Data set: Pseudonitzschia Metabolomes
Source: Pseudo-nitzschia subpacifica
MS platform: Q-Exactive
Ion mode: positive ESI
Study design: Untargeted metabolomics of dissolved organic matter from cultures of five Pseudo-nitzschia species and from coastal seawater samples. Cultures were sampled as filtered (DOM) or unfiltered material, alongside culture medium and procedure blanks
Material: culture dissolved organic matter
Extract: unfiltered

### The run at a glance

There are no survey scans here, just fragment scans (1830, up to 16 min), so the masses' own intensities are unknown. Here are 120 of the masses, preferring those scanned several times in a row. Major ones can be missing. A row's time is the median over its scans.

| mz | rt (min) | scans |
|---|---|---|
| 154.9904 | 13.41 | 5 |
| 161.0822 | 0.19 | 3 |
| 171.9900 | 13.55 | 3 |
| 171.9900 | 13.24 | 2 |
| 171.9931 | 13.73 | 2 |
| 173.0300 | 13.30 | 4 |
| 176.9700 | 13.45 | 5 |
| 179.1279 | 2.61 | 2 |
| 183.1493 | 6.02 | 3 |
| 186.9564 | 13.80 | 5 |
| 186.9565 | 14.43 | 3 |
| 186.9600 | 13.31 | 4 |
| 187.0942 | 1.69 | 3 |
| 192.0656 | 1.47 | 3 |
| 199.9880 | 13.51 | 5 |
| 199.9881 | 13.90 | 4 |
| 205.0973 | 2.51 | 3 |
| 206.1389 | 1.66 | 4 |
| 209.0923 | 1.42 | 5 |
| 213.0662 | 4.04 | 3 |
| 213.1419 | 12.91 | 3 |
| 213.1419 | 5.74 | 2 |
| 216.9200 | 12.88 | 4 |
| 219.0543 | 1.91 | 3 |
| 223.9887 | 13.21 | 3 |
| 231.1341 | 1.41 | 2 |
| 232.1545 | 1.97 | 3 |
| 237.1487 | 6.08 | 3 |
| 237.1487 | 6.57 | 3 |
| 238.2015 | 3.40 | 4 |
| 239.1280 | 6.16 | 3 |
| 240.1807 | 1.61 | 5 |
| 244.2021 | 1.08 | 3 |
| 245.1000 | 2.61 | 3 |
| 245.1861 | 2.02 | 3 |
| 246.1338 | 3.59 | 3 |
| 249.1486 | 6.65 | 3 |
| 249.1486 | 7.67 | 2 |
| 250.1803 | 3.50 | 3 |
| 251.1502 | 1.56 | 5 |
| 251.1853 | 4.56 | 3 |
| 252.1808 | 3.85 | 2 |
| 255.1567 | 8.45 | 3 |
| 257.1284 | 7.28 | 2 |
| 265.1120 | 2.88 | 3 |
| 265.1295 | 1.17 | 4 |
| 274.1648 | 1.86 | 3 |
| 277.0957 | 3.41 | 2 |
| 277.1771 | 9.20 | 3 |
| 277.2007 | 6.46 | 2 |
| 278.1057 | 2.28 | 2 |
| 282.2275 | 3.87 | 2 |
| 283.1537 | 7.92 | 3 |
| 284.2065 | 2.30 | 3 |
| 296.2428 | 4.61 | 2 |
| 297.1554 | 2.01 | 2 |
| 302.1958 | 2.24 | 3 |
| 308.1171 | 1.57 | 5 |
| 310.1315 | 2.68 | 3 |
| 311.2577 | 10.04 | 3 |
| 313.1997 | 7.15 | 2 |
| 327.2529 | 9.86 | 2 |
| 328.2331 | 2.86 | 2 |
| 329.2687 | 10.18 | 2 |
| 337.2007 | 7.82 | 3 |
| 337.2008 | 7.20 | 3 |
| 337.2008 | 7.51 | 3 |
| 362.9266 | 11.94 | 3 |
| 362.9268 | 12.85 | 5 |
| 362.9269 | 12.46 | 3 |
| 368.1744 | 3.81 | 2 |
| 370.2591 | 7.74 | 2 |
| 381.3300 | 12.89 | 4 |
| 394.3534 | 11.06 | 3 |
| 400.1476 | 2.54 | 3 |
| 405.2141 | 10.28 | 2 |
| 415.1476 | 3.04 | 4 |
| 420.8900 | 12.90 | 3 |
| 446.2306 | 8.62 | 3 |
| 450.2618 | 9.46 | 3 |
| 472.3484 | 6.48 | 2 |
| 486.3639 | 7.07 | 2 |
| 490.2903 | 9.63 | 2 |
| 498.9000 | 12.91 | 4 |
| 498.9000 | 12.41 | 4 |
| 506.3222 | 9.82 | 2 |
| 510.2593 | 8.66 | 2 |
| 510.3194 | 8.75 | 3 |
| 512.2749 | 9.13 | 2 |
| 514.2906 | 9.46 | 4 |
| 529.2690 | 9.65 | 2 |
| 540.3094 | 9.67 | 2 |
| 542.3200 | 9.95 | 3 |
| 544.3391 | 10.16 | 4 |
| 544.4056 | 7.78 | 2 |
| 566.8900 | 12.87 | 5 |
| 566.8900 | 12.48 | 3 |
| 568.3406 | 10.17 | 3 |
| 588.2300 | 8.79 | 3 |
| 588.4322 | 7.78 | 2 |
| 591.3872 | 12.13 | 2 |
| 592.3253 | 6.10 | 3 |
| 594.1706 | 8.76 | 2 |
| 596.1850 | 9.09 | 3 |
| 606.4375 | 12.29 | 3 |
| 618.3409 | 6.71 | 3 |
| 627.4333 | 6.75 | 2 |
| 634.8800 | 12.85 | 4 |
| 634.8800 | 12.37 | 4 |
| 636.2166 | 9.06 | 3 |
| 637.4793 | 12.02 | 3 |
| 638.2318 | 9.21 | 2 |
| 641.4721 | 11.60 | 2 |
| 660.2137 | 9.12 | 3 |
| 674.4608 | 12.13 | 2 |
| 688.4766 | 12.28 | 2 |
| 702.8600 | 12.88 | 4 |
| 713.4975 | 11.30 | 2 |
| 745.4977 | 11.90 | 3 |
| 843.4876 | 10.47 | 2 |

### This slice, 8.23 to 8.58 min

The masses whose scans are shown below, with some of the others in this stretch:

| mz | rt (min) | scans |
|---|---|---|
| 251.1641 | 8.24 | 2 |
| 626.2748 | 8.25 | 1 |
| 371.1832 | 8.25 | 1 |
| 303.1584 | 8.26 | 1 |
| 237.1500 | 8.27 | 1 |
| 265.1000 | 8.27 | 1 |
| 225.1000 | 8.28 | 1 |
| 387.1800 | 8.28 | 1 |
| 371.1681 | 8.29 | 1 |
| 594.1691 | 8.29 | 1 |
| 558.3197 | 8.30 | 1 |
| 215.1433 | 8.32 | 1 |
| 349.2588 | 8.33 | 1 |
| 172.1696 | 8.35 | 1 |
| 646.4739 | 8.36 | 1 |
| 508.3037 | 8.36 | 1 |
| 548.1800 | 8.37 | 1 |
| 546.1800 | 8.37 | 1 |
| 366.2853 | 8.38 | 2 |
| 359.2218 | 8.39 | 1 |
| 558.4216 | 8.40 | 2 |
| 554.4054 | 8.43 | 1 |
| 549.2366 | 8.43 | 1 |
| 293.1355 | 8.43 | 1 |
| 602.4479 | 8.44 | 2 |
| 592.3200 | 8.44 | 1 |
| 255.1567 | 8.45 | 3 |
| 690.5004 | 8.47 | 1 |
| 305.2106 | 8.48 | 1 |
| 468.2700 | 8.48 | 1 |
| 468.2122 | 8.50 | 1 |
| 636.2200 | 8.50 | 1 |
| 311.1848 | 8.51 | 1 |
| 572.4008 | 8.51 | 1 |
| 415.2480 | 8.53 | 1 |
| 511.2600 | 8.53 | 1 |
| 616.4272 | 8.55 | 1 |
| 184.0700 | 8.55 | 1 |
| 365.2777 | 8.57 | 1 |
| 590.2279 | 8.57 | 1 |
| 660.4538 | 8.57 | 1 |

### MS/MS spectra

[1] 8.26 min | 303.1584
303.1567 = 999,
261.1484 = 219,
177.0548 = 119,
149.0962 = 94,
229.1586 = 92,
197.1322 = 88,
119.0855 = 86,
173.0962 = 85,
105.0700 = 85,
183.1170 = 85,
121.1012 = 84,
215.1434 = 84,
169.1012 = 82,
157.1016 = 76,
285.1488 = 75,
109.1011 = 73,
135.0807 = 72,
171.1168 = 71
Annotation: Formula candidates: C18H23O4+ 0.88. If C18H23O4+: peaks explained: 285.1488 C18H21O3+, 261.1484 C16H21O3+, 229.1586 C16H21O+, 215.1434 C15H19O+, 197.1322 C15H17+, 183.1170 C14H15+, 177.0548 C10H9O3+, 173.0962 C12H13O+, 171.1168 C13H15+, 169.1012 C13H13+, 157.1016 C12H13+, 149.0962 C10H13O+, 135.0807 C9H11O+, 121.1012 C9H13+, 119.0855 C9H11+, 109.1011 C8H13+, 105.0700 C8H9+. Mass differences fit H2O to 285.1488, C2H2O to 261.1484, C2H2O3 to 229.1586, C6H10O4 to 157.1016.

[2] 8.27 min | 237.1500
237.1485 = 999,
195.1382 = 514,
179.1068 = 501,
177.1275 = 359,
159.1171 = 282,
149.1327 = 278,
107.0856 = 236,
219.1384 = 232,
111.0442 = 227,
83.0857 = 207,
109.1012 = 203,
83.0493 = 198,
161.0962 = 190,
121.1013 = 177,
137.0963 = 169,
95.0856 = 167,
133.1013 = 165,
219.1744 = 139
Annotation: C14H21O3+; most likely C14H20O3 as [M+H]+. No structure assigned. (p = 0.78).
Annotated peaks:
  m/z 83.0493 C5H7O+
  m/z 83.0857 C6H11+
  m/z 95.0856 C7H11+
  m/z 107.0856 C8H11+
  m/z 109.1012 C8H13+
  m/z 111.0442 C6H7O2+
  m/z 121.1013 C9H13+
  m/z 133.1013 C10H13+
  m/z 137.0963 C9H13O+
  m/z 149.1327 C11H17+
  m/z 159.1171 C12H15+
  m/z 161.0962 C11H13O+
  m/z 177.1275 C12H17O+
  m/z 179.1068 C11H15O2+
  m/z 195.1382 C12H19O2+
  m/z 219.1384 C14H19O2+
  m/z 237.1485 C14H21O3+ precursor

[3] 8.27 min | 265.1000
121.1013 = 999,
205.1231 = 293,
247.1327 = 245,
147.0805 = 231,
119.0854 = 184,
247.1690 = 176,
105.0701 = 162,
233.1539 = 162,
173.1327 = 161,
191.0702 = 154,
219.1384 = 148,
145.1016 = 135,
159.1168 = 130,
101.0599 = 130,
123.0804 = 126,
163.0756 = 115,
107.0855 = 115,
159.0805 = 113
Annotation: Formula candidates: C15H18ClO2+ 0.15. Small ions: 173.1327 C13H17+, 159.1168 C12H15+, 145.1016 C11H13+, 123.0804 C8H11O+, 121.1013 C9H13+, 119.0854 C9H11+, 107.0855 C8H11+, 105.0701 C8H9+, 101.0599 C5H9O2+.

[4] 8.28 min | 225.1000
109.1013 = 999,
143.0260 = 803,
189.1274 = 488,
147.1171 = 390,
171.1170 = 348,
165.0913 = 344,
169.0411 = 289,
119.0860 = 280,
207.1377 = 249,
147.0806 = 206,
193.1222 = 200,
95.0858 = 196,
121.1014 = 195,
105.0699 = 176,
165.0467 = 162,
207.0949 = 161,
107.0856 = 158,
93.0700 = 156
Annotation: Small ions: 165.0913 C10H13O2+, 121.1014 C9H13+, 119.0860 C9H11+, 109.1013 C8H13+, 107.0856 C8H11+, 105.0699 C8H9+, 95.0858 C7H11+, 93.0700 C7H9+.

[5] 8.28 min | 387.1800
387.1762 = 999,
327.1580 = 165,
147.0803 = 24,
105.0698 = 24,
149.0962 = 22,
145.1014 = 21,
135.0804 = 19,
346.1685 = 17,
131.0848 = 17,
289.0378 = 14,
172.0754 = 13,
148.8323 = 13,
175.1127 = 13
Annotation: Mass differences fit C2H4O2 to 327.1580. Small ions: 149.0962 C10H13O+, 145.1014 C11H13+, 135.0804 C9H11O+, 105.0698 C8H9+.

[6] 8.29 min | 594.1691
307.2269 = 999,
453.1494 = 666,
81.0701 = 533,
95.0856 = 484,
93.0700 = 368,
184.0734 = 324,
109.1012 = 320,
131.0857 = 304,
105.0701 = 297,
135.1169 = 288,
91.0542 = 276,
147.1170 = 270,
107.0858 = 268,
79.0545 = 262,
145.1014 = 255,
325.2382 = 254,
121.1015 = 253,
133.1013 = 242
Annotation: Mass differences fit C2H8NO4P to 453.1494. Small ions: 147.1170 C11H15+, 145.1014 C11H13+, 135.1169 C10H15+, 133.1013 C10H13+, 131.0857 C10H11+, 121.1015 C9H13+, 109.1012 C8H13+, 107.0858 C8H11+, 105.0701 C8H9+, 95.0856 C7H11+, 93.0700 C7H9+, 91.0542 C7H7+, 81.0701 C6H9+, 79.0545 C6H7+.

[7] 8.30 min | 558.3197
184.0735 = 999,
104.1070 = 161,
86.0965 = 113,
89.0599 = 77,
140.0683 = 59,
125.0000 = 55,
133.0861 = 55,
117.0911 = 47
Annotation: A weak lead: LPC 20:5;O, C28H48NO8P, [M+H]+. (p = 0.65).
Annotated peaks:
  m/z 86.0965 C5H12N+
  m/z 104.1070 C5H14NO+
  m/z 117.0911 C6H13O2+
  m/z 125.0000 C2H6O4P+
  m/z 184.0735 C5H15NO4P+

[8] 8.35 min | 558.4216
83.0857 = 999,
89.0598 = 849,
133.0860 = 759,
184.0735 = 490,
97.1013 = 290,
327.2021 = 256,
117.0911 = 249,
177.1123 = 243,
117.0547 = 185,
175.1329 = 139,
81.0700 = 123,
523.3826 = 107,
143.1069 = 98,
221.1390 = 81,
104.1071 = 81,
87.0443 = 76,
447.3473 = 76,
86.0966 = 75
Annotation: Small ions: 143.1069 C8H15O2+, 133.0860 C6H13O3+, 117.0911 C6H13O2+, 117.0547 C5H9O3+, 104.1071 C5H14NO+, 97.1013 C7H13+, 89.0598 C4H9O2+, 87.0443 C4H7O2+, 86.0966 C5H12N+, 83.0857 C6H11+, 81.0700 C6H9+.

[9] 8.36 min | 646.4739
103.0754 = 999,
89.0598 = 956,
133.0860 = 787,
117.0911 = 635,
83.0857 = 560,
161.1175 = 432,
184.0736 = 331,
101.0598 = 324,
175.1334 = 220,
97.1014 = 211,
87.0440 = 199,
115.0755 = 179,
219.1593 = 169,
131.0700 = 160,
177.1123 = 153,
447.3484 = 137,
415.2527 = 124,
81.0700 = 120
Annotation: Formula candidates: C35H68NO7S+ 0.09. Small ions: 161.1175 C8H17O3+, 133.0860 C6H13O3+, 131.0700 C6H11O3+, 117.0911 C6H13O2+, 115.0755 C6H11O2+, 103.0754 C5H11O2+, 101.0598 C5H9O2+, 97.1014 C7H13+, 89.0598 C4H9O2+, 87.0440 C4H7O2+, 83.0857 C6H11+, 81.0700 C6H9+.

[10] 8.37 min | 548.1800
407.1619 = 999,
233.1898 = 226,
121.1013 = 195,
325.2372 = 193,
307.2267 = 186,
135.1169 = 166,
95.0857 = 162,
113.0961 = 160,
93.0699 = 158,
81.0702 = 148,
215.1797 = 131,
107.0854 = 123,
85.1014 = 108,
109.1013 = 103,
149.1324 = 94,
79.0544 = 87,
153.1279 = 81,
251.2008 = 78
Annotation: Formula candidates: C23H34NO12S+ 0.31. Mass differences fit C2H8NO4P to 407.1619. Small ions: 153.1279 C10H17O+, 149.1324 C11H17+, 135.1169 C10H15+, 121.1013 C9H13+, 113.0961 C7H13O+, 109.1013 C8H13+, 107.0854 C8H11+, 95.0857 C7H11+, 93.0699 C7H9+, 85.1014 C6H13+, 81.0702 C6H9+, 79.0544 C6H7+.

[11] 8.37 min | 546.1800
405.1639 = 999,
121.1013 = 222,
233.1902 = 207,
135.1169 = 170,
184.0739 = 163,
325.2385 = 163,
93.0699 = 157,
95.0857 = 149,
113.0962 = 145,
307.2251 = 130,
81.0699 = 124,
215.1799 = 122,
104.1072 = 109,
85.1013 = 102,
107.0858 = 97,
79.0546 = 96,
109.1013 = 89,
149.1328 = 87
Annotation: Formula candidates: C21H33NNaO14+ 0.68. If right, neutral C21H33NO14, [M+Na]+. If C21H33NNaO14+: fragment formulas: 233.1902 C16H25O+, 215.1799 C16H23+, 149.1328 C11H17+, 135.1169 C10H15+, 121.1013 C9H13+, 113.0962 C7H13O+, 109.1013 C8H13+, 107.0858 C8H11+, 104.1072 C5H14NO+, 95.0857 C7H11+, 93.0699 C7H9+, 85.1013 C6H13+, 81.0699 C6H9+, 79.0546 C6H7+.

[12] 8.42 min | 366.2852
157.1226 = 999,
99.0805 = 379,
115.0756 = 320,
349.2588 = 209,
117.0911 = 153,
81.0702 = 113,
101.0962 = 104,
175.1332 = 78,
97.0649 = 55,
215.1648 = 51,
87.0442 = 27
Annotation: C18H40NO6+; most likely C18H36O6 as [M+NH4]+. No structure assigned. (p = 0.96).
Ranked candidates for C18H36O6 [M+NH4]+:
  C=CCOCC(C)OCC(C)OCC(C)OCC(C)OCC(C)O, p=0.17
  CC1COC(C)COC(C)COC(C)COC(C)COC(C)CO1, p=0.11
  1,5,9,13,17,21-hexaoxacyclotetracosane, C1COCCCOCCCOCCCOCCCOCCCOC1, p=0.07
  C=CCOC(C)COC(C)COC(C)COC(C)COC(C)CO, p=0.04
  something else, p=0.61
Annotated peaks:
  m/z 81.0702 C6H9+
  m/z 97.0649 C6H9O+
  m/z 99.0805 C6H11O+
  m/z 101.0962 C6H13O+
  m/z 115.0756 C6H11O2+
  m/z 117.0911 C6H13O2+
  m/z 157.1226 C9H17O2+
  m/z 175.1332 C9H19O3+
  m/z 349.2588 C18H37O6+

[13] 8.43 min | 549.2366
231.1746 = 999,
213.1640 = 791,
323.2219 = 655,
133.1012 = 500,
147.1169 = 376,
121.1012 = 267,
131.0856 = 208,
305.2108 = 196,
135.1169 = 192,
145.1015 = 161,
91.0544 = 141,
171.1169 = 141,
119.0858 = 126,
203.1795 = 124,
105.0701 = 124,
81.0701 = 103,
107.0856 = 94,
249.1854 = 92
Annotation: A weak lead: SQMG 16:4, C25H40O11S, [M+H]+. (p = 0.68).
Annotated peaks:
  m/z 81.0701 C6H9+
  m/z 91.0544 C7H7+
  m/z 105.0701 C8H9+
  m/z 107.0856 C8H11+
  m/z 119.0858 C9H11+
  m/z 121.1012 C9H13+
  m/z 131.0856 C10H11+
  m/z 133.1012 C10H13+
  m/z 135.1169 C10H15+
  m/z 145.1015 C11H13+
  m/z 147.1169 C11H15+
  m/z 171.1169 C13H15+
  m/z 203.1795 C15H23+
  m/z 213.1640 C16H21+
  m/z 231.1746 C16H23O+
  m/z 249.1854 C16H25O2+
  m/z 305.2108 C19H29O3+
  m/z 323.2219 C19H31O4+

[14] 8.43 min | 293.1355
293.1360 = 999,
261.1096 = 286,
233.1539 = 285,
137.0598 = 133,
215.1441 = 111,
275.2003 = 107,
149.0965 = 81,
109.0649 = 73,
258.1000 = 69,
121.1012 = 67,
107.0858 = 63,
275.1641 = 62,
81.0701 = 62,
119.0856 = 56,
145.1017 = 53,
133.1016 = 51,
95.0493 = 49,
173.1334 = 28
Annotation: Tentative composition C14H22NaO5+. Another ion of the same compound would help confirm this. (p = 0.76).
Annotated peaks:
  m/z 81.0701 C6H9+
  m/z 95.0493 C6H7O+
  m/z 107.0858 C8H11+
  m/z 109.0649 C7H9O+
  m/z 119.0856 C9H11+
  m/z 121.1012 C9H13+
  m/z 133.1016 C10H13+
  m/z 137.0598 C8H9O2+
  m/z 145.1017 C11H13+
  m/z 149.0965 C10H13O+
  m/z 173.1334 C13H17+
  m/z 261.1096 C13H18NaO4+
  m/z 293.1360 C14H22NaO5+ precursor

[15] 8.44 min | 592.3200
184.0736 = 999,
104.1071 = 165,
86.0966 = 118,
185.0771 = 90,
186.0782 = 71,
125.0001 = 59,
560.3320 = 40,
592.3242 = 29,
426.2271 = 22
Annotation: Small ions: 104.1071 C5H14NO+, 86.0966 C5H12N+.

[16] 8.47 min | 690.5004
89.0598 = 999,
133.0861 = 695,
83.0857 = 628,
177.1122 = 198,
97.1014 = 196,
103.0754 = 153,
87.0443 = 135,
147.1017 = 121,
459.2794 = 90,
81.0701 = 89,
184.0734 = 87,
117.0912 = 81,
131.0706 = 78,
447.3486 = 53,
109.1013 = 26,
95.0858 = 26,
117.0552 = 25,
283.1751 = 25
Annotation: C33H72NO13+; most likely C33H68O13 as [M+NH4]+. No structure assigned. (p = 0.92).
Ranked candidates for C33H68O13 [M+NH4]+:
  OCCCCCCCCCCCOCCOCCOCCOCCOCCOCCOCCOCCOCCOCCOCCO (in silico), p=0.11
  something else, p=0.89
Annotated peaks:
  m/z 81.0701 C6H9+
  m/z 83.0857 C6H11+
  m/z 87.0443 C4H7O2+
  m/z 89.0598 C4H9O2+
  m/z 97.1014 C7H13+
  m/z 103.0754 C5H11O2+
  m/z 117.0912 C6H13O2+
  m/z 131.0706 C6H11O3+
  m/z 133.0861 C6H13O3+
  m/z 147.1017 C7H15O3+
  m/z 177.1122 C8H17O4+
  m/z 459.2794 C20H43O11+

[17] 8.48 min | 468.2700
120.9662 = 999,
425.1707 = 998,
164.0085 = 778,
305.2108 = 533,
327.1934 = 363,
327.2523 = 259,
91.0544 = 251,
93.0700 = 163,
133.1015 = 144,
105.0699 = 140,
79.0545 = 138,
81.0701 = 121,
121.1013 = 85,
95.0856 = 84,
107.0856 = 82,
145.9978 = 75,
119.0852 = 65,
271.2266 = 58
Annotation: Small ions: 133.1015 C10H13+, 121.1013 C9H13+, 119.0852 C9H11+, 107.0856 C8H11+, 105.0699 C8H9+, 95.0856 C7H11+, 93.0700 C7H9+, 91.0544 C7H7+, 81.0701 C6H9+, 79.0545 C6H7+.

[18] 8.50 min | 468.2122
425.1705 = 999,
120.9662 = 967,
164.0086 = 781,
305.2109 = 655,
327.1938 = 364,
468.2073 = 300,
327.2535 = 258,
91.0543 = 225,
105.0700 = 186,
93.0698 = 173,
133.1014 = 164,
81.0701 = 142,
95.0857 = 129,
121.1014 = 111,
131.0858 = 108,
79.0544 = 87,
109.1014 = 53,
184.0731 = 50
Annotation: A weak lead: LPE 16:4, C21H36NO7P, [M+Na]+. Another ion of the same compound would help confirm this. (p = 0.77).
Annotated peaks:
  m/z 79.0544 C6H7+
  m/z 81.0701 C6H9+
  m/z 91.0543 C7H7+
  m/z 93.0698 C7H9+
  m/z 95.0857 C7H11+
  m/z 105.0700 C8H9+
  m/z 109.1014 C8H13+
  m/z 121.1014 C9H13+
  m/z 131.0858 C10H11+
  m/z 133.1014 C10H13+
  m/z 164.0086 C2H8NNaO4P+
  m/z 305.2109 C19H29O3+
  m/z 327.2535 C19H35O4+
  m/z 425.1705 C19H31NaO7P+
  m/z 468.2073 C21H36NNaO7P+ precursor

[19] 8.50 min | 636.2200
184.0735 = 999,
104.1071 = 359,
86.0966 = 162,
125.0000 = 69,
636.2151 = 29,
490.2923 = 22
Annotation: Small ions: 104.1071 C5H14NO+, 86.0966 C5H12N+.

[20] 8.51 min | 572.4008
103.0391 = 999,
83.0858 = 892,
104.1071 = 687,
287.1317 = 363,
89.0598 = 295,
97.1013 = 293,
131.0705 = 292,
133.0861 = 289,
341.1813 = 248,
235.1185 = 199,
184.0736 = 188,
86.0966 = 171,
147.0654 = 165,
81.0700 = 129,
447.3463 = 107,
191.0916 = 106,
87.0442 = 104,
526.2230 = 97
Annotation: Tentative composition C27H58NO11+. A better scan would help confirm this. (p = 0.81).
Annotated peaks:
  m/z 81.0700 C6H9+
  m/z 83.0858 C6H11+
  m/z 87.0442 C4H7O2+
  m/z 89.0598 C4H9O2+
  m/z 97.1013 C7H13+
  m/z 103.0391 C4H7O3+
  m/z 131.0705 C6H11O3+
  m/z 133.0861 C6H13O3+
  m/z 147.0654 C6H11O4+
  m/z 191.0916 C8H15O5+
  m/z 235.1185 C10H19O6+
  m/z 341.1813 C14H29O9+

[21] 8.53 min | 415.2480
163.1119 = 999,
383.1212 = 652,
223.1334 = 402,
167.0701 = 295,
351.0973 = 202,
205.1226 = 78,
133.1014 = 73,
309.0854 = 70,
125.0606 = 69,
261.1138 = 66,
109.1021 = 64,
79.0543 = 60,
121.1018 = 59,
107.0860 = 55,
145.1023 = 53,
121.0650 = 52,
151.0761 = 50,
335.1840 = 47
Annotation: Composition C25H35O5+; not identified further. (p = 0.94).
Annotated peaks:
  m/z 79.0543 C6H7+
  m/z 107.0860 C8H11+
  m/z 109.1021 C8H13+
  m/z 121.0650 C8H9O+
  m/z 121.1018 C9H13+
  m/z 125.0606 C7H9O2+
  m/z 133.1014 C10H13+
  m/z 145.1023 C11H13+
  m/z 151.0761 C9H11O2+
  m/z 163.1119 C11H15O+
  m/z 167.0701 C9H11O3+
  m/z 205.1226 C13H17O2+
  m/z 223.1334 C13H19O3+

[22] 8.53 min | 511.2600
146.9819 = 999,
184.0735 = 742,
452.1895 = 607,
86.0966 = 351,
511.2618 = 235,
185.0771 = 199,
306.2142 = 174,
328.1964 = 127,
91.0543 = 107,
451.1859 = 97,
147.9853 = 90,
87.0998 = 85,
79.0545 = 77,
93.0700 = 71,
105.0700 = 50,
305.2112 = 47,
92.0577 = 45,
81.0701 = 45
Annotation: Small ions: 93.0700 C7H9+, 91.0543 C7H7+, 86.0966 C5H12N+, 79.0545 C6H7+.

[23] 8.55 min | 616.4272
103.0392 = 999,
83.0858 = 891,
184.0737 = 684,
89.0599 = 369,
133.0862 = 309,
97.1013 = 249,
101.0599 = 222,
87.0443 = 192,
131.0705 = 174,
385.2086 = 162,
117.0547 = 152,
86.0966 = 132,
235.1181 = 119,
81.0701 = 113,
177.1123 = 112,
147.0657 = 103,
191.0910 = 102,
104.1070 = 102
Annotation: Small ions: 147.0657 C6H11O4+, 133.0862 C6H13O3+, 131.0705 C6H11O3+, 117.0547 C5H9O3+, 104.1070 C5H14NO+, 103.0392 C4H7O3+, 101.0599 C5H9O2+, 97.1013 C7H13+, 89.0599 C4H9O2+, 87.0443 C4H7O2+, 86.0966 C5H12N+, 83.0858 C6H11+, 81.0701 C6H9+.

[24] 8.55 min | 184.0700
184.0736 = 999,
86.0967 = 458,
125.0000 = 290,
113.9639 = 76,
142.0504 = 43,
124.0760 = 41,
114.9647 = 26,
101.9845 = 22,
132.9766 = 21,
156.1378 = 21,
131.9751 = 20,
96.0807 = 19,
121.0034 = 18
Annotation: No annotation.

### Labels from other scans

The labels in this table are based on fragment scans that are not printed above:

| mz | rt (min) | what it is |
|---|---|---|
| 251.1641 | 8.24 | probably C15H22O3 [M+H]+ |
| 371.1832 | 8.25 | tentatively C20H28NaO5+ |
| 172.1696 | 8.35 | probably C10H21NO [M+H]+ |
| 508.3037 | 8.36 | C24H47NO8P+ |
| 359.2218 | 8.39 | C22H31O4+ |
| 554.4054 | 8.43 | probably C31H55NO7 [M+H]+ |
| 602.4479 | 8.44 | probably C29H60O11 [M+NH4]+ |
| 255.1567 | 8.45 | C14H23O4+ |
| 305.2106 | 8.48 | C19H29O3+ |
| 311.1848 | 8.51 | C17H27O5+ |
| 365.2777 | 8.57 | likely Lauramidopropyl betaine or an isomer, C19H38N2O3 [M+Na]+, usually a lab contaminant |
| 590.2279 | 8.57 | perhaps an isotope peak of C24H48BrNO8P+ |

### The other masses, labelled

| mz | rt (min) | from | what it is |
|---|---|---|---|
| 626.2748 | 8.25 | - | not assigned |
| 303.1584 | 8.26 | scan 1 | not assigned |
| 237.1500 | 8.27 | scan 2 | probably C14H20O3 [M+H]+ |
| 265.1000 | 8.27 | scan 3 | not assigned |
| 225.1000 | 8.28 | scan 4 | not assigned |
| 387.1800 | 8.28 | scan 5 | not assigned |
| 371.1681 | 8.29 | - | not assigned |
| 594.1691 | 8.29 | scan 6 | not assigned |
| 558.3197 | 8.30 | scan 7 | tentatively LPC 20:5;O, C28H48NO8P [M+H]+ |
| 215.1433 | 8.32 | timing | probably [M+H-2H2O]+ of the molecule that gives 251.1641 (C15H22O3) |
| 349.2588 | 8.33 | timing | probably [M+H]+ of the molecule that gives 366.2853 (C18H36O6) |
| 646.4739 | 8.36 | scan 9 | not assigned |
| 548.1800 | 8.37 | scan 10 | not assigned |
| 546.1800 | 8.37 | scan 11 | not assigned |
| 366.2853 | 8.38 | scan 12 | probably C18H36O6 [M+NH4]+ |
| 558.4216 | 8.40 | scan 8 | not assigned |
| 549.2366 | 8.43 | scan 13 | tentatively SQMG 16:4, C25H40O11S [M+H]+ |
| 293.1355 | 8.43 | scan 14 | tentatively C14H22NaO5+ |
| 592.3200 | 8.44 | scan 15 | not assigned |
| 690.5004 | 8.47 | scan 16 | probably C33H68O13 [M+NH4]+ |
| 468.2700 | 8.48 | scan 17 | not assigned |
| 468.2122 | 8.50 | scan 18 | tentatively LPE 16:4, C21H36NO7P [M+Na]+ |
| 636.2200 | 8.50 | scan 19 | not assigned |
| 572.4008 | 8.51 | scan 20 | tentatively C27H58NO11+ |
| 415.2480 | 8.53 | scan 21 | C25H35O5+ |
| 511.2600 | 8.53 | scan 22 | not assigned |
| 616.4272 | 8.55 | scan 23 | not assigned |
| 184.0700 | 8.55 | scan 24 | not assigned |
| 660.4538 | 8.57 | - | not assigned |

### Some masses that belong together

- At 8.24 min, 2 masses probably come from one molecule, C15H22O3: 251.1641 [M+H]+ and 215.1433 [M+H-2H2O]+.
- At 8.38 min, 2 masses probably come from one molecule, C18H36O6: 366.2853 [M+NH4]+ and 349.2588 [M+H]+.